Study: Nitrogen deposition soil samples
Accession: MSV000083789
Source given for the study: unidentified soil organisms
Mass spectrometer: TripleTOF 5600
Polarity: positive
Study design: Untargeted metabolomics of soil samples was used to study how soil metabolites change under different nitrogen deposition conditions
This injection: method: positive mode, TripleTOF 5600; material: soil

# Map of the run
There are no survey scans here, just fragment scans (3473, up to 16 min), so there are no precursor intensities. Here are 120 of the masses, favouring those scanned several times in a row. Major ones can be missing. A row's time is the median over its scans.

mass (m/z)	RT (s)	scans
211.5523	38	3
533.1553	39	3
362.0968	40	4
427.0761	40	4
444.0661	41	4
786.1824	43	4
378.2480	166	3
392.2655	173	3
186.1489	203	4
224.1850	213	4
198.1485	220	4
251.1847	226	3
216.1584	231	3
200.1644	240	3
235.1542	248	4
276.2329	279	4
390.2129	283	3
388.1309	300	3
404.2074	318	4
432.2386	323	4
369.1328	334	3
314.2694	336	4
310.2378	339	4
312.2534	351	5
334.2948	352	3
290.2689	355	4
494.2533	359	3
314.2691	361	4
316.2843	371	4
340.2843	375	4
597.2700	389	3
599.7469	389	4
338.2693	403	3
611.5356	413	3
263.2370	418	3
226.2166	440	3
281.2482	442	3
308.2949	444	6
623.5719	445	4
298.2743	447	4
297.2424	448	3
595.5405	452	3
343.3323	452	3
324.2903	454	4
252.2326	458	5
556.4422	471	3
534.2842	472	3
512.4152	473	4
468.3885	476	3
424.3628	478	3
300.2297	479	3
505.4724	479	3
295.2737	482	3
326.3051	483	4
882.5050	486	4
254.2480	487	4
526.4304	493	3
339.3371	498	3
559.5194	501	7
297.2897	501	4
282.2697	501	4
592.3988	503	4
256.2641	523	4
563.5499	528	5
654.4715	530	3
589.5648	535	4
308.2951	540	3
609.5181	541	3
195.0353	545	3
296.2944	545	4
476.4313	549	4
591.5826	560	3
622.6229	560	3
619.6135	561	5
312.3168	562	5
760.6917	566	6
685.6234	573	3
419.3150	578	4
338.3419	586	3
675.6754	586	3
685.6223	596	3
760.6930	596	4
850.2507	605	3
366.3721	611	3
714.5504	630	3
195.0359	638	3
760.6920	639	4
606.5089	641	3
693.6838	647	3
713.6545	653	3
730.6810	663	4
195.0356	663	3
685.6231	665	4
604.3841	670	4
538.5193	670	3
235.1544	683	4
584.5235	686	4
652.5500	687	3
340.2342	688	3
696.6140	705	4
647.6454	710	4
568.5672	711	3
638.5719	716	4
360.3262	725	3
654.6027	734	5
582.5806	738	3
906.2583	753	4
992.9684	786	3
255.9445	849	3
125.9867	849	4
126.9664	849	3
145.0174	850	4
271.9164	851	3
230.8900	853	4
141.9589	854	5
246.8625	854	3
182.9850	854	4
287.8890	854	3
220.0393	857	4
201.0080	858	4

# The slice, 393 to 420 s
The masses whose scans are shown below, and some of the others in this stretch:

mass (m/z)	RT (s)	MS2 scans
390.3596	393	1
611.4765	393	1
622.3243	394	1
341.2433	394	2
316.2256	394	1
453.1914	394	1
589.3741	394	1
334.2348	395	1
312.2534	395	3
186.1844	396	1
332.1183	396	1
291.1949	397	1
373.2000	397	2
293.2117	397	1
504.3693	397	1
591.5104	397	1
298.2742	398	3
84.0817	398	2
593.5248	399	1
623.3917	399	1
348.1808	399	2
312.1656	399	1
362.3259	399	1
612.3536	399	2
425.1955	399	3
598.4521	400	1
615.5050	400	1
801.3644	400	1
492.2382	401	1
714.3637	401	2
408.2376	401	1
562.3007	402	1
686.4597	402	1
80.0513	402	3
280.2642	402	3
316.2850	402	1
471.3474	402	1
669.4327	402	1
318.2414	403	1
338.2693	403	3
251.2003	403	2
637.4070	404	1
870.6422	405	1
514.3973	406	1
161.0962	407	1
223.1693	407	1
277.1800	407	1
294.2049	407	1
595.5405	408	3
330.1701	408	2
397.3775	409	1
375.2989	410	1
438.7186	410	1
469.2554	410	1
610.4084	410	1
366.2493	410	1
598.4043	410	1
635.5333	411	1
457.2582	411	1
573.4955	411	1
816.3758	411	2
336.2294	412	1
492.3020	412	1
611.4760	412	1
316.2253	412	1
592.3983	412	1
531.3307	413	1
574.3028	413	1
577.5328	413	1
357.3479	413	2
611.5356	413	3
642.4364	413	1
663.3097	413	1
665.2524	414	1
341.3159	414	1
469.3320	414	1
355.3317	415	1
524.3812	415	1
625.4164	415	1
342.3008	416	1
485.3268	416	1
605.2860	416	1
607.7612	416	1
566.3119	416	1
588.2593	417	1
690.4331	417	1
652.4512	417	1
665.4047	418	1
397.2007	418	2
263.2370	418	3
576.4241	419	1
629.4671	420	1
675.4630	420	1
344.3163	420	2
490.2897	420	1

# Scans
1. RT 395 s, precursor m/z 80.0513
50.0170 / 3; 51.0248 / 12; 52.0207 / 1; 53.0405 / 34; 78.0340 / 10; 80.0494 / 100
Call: Ion formula C5H6N+; adduct and structure open.

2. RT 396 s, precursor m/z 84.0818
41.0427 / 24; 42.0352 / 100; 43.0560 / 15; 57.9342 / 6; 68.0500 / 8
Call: Neutral losses: C3H6 to 42.0352. Fragments with one fitting formula: 68.0500 C4H6N+.

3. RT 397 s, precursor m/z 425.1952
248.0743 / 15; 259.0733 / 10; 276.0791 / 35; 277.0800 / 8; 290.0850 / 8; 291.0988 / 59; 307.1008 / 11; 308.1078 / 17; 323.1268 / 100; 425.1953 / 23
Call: Likely formula C25H28O6 ([M+H]+, ion C25H29O6+). A better scan would help confirm this.
Fragment ions:
276.0791: C18H12O3+•
323.1268: C20H19O4+
425.1953: C25H29O6+ (precursor)

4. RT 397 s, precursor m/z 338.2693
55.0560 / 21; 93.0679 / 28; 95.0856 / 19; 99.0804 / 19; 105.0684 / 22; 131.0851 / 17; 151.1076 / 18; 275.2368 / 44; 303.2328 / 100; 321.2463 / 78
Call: Neutral losses: H2O + NH3 to 303.2328. Fragments with one fitting formula: 131.0851 C10H11+, 95.0856 C7H11+.

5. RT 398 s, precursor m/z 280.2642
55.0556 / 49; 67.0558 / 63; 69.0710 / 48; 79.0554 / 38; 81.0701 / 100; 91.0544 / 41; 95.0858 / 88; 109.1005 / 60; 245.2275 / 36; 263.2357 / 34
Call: A weak lead: FA 18:2 amide, C18H33NO, [M+H]+.
Fragment ions:
69.0710: C5H9+
79.0554: C6H7+
81.0701: C6H9+
91.0544: C7H7+
95.0858: C7H11+
109.1005: C8H13+
245.2275: C18H29+ loss of H2O + NH3
263.2357: C18H31O+ loss of NH3

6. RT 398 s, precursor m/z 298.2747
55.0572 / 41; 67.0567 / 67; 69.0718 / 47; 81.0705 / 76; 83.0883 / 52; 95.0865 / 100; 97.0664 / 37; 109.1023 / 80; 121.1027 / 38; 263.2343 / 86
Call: Ion formula C18H36NO2+; adduct and structure open. A better scan would help confirm this.

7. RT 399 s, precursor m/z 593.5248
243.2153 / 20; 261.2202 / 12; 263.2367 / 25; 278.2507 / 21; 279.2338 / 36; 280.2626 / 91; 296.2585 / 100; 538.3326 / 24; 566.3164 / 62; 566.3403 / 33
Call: Best ion formula, uncertain: C36H69N2O4+.
Fragment ions:
261.2202: C18H29O+
263.2367: C18H31O+
279.2338: C18H31O2+
280.2626: C18H34NO+
296.2585: C18H34NO2+

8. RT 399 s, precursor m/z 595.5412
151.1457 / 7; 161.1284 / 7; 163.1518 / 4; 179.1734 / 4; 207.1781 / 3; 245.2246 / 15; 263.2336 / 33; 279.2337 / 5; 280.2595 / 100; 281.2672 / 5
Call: Ion formula C36H71N2O4+; adduct and structure open. A better scan would help confirm this. Some main peaks are unassigned, so the spectrum may be mixed.

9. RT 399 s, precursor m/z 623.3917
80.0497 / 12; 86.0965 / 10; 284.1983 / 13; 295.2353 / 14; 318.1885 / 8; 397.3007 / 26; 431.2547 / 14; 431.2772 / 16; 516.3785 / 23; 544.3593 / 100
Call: Fragments with one fitting formula: 86.0965 C5H12N+, 80.0497 C5H6N+.

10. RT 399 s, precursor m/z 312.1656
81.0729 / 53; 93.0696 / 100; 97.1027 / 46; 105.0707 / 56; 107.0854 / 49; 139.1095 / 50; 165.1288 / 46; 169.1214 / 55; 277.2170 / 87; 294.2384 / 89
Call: Fragments with one fitting formula: 107.0854 C8H11+, 105.0707 C8H9+, 93.0696 C7H9+.

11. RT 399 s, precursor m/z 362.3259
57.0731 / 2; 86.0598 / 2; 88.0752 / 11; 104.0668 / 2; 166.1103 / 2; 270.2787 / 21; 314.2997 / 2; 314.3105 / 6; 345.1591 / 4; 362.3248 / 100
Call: Ion formula C20H44NO4+; adduct and structure open. Likely class: Organonitrogen compounds. A better scan would help confirm this.
Structure candidates for C20H43NO4 [M+H]+, most likely first:
3-[2,3-dihydroxypropyl(tetradecyl)amino]propane-1,2-diol, CCCCCCCCCCCCCCN(CC(O)CO)CC(O)CO 0.19
not listed 0.81
Fragment ions:
86.0598: C4H8NO+
88.0752: C4H10NO+
270.2787: C17H36NO+ loss of C3H8O3
362.3248: C20H44NO4+ (precursor)

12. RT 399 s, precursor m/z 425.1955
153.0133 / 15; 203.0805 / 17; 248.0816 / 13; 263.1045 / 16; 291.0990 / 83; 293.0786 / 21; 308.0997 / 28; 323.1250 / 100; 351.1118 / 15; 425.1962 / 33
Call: Ion formula C25H29O6+; adduct and structure open. A better scan would help confirm this.

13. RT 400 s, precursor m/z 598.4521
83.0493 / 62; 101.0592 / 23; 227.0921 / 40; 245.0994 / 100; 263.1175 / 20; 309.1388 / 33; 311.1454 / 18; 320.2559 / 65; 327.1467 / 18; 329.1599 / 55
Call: Unknown.

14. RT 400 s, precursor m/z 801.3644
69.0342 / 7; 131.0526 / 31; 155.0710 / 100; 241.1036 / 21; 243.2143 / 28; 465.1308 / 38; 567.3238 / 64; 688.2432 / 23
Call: Fragments with one fitting formula: 155.0710 C8H11O3+, 69.0342 C4H5O+.

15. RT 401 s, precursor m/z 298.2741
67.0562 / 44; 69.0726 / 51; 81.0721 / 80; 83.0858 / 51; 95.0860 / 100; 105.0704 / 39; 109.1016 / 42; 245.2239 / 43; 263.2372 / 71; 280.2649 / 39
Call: Likely formula C18H35NO2 ([M+H]+, ion C18H36NO2+). Likely class: Fatty Acyls.
Fragment ions:
83.0858: C6H11+
95.0860: C7H11+
105.0704: C8H9+
109.1016: C8H13+
263.2372: C18H31O+ loss of H2O + NH3
280.2649: C18H34NO+ loss of H2O

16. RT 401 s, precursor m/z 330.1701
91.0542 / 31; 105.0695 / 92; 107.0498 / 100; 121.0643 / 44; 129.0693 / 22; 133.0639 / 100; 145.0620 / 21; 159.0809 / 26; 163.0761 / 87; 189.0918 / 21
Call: Tentatively c1cc(OCC2CO2)ccc1Cc1ccc(OCC2CO2)cc1 or a related isomer (C19H20O4, [M+NH4]+). Likely class: Benzene and substituted derivatives.
Structure candidates for C19H20O4 [M+NH4]+, most likely first:
c1cc(OCC2CO2)ccc1Cc1ccc(OCC2CO2)cc1 0.30
c1ccc(OCC2CO2)c(Cc2ccccc2OCC2CO2)c1 0.12
c1ccc(OCC2CO2)c(Cc2ccc(OCC3CO3)cc2)c1 0.07
not listed 0.51
Fragment ions:
91.0542: C7H7+
105.0695: C8H9+
107.0498: C7H7O+
121.0643: C8H9O+
129.0693: C10H9+
133.0639: C9H9O+
159.0809: C11H11O+
163.0761: C10H11O2+
189.0918: C12H13O2+

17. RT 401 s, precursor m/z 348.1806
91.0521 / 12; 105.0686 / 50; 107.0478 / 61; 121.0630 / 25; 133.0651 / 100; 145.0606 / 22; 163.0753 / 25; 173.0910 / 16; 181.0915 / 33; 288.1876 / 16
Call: Ion formula C19H26NO5+; adduct and structure open. This ion alone may not settle the call.

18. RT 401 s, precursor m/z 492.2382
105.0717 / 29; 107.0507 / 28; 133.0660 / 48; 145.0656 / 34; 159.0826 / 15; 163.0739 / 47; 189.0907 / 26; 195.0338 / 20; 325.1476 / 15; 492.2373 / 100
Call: Not annotated.

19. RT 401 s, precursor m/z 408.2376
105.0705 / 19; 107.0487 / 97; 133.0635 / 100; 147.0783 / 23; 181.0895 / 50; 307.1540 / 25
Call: Ion formula C22H34NO6+; adduct and structure open.
Fragment ions:
105.0705: C8H9+
107.0487: C7H7O+
181.0895: C13H11N+•
307.1540: C17H23O5+

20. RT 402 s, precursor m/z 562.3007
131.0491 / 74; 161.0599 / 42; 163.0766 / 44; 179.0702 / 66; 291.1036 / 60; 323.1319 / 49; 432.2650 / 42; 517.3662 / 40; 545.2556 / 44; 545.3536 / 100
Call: Ion formula C30H44NO9+; adduct and structure open.
Fragment ions:
131.0491: C9H7O+
161.0599: C10H9O2+
163.0766: C10H11O2+
179.0702: C10H11O3+
323.1319: C13H23O9+
432.2650: C29H36O3+•

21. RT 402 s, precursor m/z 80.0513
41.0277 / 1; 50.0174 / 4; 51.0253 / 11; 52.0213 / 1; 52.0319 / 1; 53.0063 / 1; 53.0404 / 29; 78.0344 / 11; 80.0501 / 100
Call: Ion formula C5H6N+; adduct and structure open.

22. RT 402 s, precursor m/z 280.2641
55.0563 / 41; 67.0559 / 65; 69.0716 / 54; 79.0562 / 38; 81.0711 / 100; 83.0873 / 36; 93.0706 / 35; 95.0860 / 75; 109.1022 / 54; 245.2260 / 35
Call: Ion formula C18H34NO+; adduct and structure open.

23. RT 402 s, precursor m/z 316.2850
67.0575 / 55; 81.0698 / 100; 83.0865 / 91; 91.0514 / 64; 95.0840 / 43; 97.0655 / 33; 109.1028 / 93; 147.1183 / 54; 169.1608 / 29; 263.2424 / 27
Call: Ion formula C18H38NO3+; adduct and structure open. A better scan would help confirm this.

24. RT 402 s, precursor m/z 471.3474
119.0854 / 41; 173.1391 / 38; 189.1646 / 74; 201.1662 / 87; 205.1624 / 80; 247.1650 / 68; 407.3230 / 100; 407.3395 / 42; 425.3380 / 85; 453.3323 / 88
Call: Ion formula C30H47O4+; adduct and structure open. Some main peaks are unassigned, so the spectrum may be mixed.

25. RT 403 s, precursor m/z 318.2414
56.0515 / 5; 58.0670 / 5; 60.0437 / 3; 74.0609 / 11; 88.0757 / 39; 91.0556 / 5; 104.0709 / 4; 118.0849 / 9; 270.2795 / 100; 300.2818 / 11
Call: Fragments with one fitting formula: 88.0757 C4H10NO+, 74.0609 C3H8NO+.

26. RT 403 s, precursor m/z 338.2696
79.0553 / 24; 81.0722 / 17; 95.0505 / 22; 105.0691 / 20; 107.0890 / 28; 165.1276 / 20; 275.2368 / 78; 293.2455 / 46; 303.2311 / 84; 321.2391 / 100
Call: Ion formula C20H36NO3+; adduct and structure open. A better scan would help confirm this.

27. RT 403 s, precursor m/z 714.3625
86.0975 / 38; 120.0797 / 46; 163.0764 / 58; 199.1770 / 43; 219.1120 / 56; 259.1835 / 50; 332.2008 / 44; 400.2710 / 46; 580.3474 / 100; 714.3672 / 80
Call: Fragments with one fitting formula: 86.0975 C5H12N+. Possible markers: 86.0975 (leucine or isoleucine immonium).

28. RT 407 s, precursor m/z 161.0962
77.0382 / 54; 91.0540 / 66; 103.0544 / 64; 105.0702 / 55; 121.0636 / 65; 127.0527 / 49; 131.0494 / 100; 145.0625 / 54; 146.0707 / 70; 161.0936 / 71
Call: Fragments with one fitting formula: 105.0702 C8H9+, 103.0544 C8H7+, 91.0540 C7H7+, 77.0382 C6H5+. Possible markers: 91.0540 (benzyl or tropylium).

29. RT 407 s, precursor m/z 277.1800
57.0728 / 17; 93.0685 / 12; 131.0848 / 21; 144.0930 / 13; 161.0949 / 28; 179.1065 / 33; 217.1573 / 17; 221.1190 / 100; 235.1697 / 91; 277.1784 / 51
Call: Ion formula C17H25O3+; adduct and structure open. A better scan would help confirm this.
Fragment ions:
131.0848: C10H11+
144.0930: C11H12+•
179.1065: C11H15O2+ loss of C6H10O
217.1573: C15H21O+ loss of C2H4O2
235.1697: C15H23O2+ loss of C2H2O
277.1784: C17H25O3+ (precursor)

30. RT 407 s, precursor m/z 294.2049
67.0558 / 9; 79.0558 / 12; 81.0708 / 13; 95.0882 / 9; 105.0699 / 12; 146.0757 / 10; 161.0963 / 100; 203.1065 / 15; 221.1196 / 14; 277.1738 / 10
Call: Best ion formula, uncertain: C17H28NO3+.
Fragment ions:
81.0708: C6H9+
105.0699: C8H9+
161.0963: C11H13O+

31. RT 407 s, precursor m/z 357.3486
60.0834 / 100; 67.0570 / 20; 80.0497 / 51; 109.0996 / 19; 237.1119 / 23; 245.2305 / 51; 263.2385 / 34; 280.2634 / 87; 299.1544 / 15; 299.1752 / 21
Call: Fragments with one fitting formula: 80.0497 C5H6N+.

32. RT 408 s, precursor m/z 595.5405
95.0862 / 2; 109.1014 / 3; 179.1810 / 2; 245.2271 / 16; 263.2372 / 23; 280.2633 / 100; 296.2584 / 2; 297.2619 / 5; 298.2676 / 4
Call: Best ion formula, uncertain: C36H71N2O4+.
Fragment ions:
245.2271: C18H29+
263.2372: C18H31O+
280.2633: C18H34NO+

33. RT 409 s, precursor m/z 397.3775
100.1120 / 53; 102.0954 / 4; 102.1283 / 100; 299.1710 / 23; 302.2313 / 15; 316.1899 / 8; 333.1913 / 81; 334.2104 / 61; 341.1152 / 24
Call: Fragments with one fitting formula: 102.1283 C6H16N+, 100.1120 C6H14N+.

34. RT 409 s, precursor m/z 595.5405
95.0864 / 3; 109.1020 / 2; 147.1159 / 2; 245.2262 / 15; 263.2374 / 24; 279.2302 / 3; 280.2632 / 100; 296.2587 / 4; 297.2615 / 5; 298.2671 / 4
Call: Best ion formula, uncertain: C36H71N2O4+.
Fragment ions:
245.2262: C18H29+
263.2374: C18H31O+
280.2632: C18H34NO+
296.2587: C18H34NO2+

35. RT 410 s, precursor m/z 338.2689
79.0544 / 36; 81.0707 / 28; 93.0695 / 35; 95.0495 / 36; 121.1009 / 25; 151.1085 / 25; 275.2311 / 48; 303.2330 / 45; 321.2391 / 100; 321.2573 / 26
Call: Ion formula C20H36NO3+; adduct and structure open.

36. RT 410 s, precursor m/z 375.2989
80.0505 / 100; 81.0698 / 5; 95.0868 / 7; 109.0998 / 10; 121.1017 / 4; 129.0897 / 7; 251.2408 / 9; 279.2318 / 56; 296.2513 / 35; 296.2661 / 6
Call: Likely formula C23H38N2O2 ([M+H]+, ion C23H39N2O2+).
Fragment ions:
80.0505: C5H6N+
81.0698: C6H9+
121.1017: C9H13+
279.2318: C18H31O2+ loss of C5H8N2
296.2513: C22H32+•

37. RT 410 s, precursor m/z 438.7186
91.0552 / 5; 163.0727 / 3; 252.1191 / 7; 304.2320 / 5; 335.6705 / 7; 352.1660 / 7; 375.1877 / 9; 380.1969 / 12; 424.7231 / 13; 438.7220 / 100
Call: Fragments with one fitting formula: 91.0552 C7H7+. Possible markers: 91.0552 (benzyl or tropylium).

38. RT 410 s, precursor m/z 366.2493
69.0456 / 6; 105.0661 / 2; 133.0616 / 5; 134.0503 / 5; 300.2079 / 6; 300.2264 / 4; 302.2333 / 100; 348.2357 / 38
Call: Neutral losses: CH2O2 + H2O to 302.2333. Fragments with one fitting formula: 69.0456 C3H5N2+.

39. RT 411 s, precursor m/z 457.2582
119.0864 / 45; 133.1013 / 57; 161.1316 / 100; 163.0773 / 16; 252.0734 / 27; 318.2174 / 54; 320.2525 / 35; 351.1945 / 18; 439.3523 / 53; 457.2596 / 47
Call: Best ion formula, uncertain: C27H37O6+.
Fragment ions:
119.0864: C9H11+
133.1013: C10H13+
161.1316: C12H17+
318.2174: C20H30O3+•
351.1945: C23H27O3+
457.2596: C27H37O6+ (precursor)

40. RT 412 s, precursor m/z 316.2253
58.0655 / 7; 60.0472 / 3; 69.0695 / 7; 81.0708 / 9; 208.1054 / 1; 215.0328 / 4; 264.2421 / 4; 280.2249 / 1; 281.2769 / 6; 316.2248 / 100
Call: Best ion formula, uncertain: C18H31NNaO2+.
Structure candidates for C18H31NO2 [M+Na]+, most likely first:
CCOC(=O)C1CCN(CC=C(C)CCC=C(C)C)CC1 0.46
not listed 0.54
Fragment ions:
58.0655: C3H8N+
69.0695: C5H9+
81.0708: C6H9+
316.2248: C18H31NNaO2+ (precursor)

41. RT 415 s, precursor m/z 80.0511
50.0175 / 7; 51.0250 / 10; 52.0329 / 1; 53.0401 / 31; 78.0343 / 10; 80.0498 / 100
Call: Neutral losses: HCN to 53.0401. Fragments with one fitting formula: 78.0343 C5H4N+.

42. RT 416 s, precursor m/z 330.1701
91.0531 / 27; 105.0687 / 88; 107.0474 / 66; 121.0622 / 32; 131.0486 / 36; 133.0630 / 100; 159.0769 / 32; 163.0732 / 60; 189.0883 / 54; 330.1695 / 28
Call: Best ion formula, uncertain: C19H24NO4+. This ion alone may not settle the call. Some main peaks are unassigned, so the spectrum may be mixed.

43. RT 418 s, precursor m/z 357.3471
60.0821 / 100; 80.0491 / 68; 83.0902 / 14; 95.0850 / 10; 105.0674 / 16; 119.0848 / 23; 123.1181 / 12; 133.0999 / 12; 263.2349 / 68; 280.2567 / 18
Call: Best ion formula, uncertain: C21H45N2O2+. A better scan would help confirm this.

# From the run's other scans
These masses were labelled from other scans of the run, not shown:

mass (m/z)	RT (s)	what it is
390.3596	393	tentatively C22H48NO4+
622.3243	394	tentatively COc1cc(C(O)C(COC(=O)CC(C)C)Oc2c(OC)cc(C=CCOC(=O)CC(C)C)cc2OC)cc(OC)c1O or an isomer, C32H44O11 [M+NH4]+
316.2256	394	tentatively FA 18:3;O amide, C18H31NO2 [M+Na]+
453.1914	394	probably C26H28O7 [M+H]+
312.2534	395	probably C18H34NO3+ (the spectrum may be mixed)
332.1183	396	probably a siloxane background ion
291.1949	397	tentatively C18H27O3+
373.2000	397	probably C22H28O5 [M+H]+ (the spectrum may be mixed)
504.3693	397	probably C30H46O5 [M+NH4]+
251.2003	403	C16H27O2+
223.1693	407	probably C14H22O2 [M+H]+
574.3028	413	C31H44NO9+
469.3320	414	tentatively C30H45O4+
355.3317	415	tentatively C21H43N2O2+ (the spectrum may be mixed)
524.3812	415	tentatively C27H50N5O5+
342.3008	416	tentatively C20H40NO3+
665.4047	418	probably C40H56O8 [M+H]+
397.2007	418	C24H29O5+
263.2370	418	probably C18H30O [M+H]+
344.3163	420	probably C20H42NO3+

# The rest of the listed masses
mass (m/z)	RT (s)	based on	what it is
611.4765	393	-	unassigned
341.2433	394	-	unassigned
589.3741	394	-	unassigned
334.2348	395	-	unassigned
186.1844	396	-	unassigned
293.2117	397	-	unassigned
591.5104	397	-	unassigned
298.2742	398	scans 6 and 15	probably C18H35NO2 [M+H]+
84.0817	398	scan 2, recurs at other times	unassigned (perhaps background, or a peak's tail)
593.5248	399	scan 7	tentatively C36H69N2O4+
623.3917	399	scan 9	unassigned
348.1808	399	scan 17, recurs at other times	probably C19H26NO5+ (perhaps background, or a peak's tail)
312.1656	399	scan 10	unassigned
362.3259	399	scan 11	probably C20H44NO4+
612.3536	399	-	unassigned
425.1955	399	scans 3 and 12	probably C25H28O6 [M+H]+
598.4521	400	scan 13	unassigned
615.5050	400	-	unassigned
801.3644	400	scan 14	unassigned
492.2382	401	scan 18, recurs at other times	unassigned (perhaps background, or a peak's tail)
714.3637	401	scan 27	unassigned
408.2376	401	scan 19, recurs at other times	C22H34NO6+ (perhaps background, or a peak's tail)
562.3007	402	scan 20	C30H44NO9+
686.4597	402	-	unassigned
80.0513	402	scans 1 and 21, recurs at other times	probably C5H6N+ (perhaps background, or a peak's tail)
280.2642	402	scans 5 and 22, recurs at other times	tentatively FA 18:2 amide, C18H33NO [M+H]+ (perhaps background, or a peak's tail)
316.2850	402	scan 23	probably C18H38NO3+
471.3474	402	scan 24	probably C30H47O4+ (the spectrum may be mixed)
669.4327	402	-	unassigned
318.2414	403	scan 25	unassigned
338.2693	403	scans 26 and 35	probably C20H36NO3+
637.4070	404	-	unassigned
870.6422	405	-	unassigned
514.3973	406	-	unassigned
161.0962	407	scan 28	unassigned
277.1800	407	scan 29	probably C17H25O3+
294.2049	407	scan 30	tentatively C17H28NO3+
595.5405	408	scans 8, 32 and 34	probably C36H71N2O4+ (the spectrum may be mixed)
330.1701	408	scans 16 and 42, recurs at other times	tentatively c1cc(OCC2CO2)ccc1Cc1ccc(OCC2CO2)cc1 or an isomer, C19H20O4 [M+NH4]+, usually a lab contaminant (perhaps background, or a peak's tail)
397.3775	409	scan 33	unassigned
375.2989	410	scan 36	probably C23H38N2O2 [M+H]+
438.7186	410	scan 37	unassigned
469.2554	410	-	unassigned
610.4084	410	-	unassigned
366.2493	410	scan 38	unassigned
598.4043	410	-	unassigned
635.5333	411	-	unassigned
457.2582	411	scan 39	tentatively C27H37O6+
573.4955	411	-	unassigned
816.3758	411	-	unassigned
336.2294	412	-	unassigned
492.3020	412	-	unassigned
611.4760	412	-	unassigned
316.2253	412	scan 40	tentatively C18H31NNaO2+
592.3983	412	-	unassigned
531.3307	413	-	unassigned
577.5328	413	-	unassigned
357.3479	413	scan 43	tentatively C21H45N2O2+
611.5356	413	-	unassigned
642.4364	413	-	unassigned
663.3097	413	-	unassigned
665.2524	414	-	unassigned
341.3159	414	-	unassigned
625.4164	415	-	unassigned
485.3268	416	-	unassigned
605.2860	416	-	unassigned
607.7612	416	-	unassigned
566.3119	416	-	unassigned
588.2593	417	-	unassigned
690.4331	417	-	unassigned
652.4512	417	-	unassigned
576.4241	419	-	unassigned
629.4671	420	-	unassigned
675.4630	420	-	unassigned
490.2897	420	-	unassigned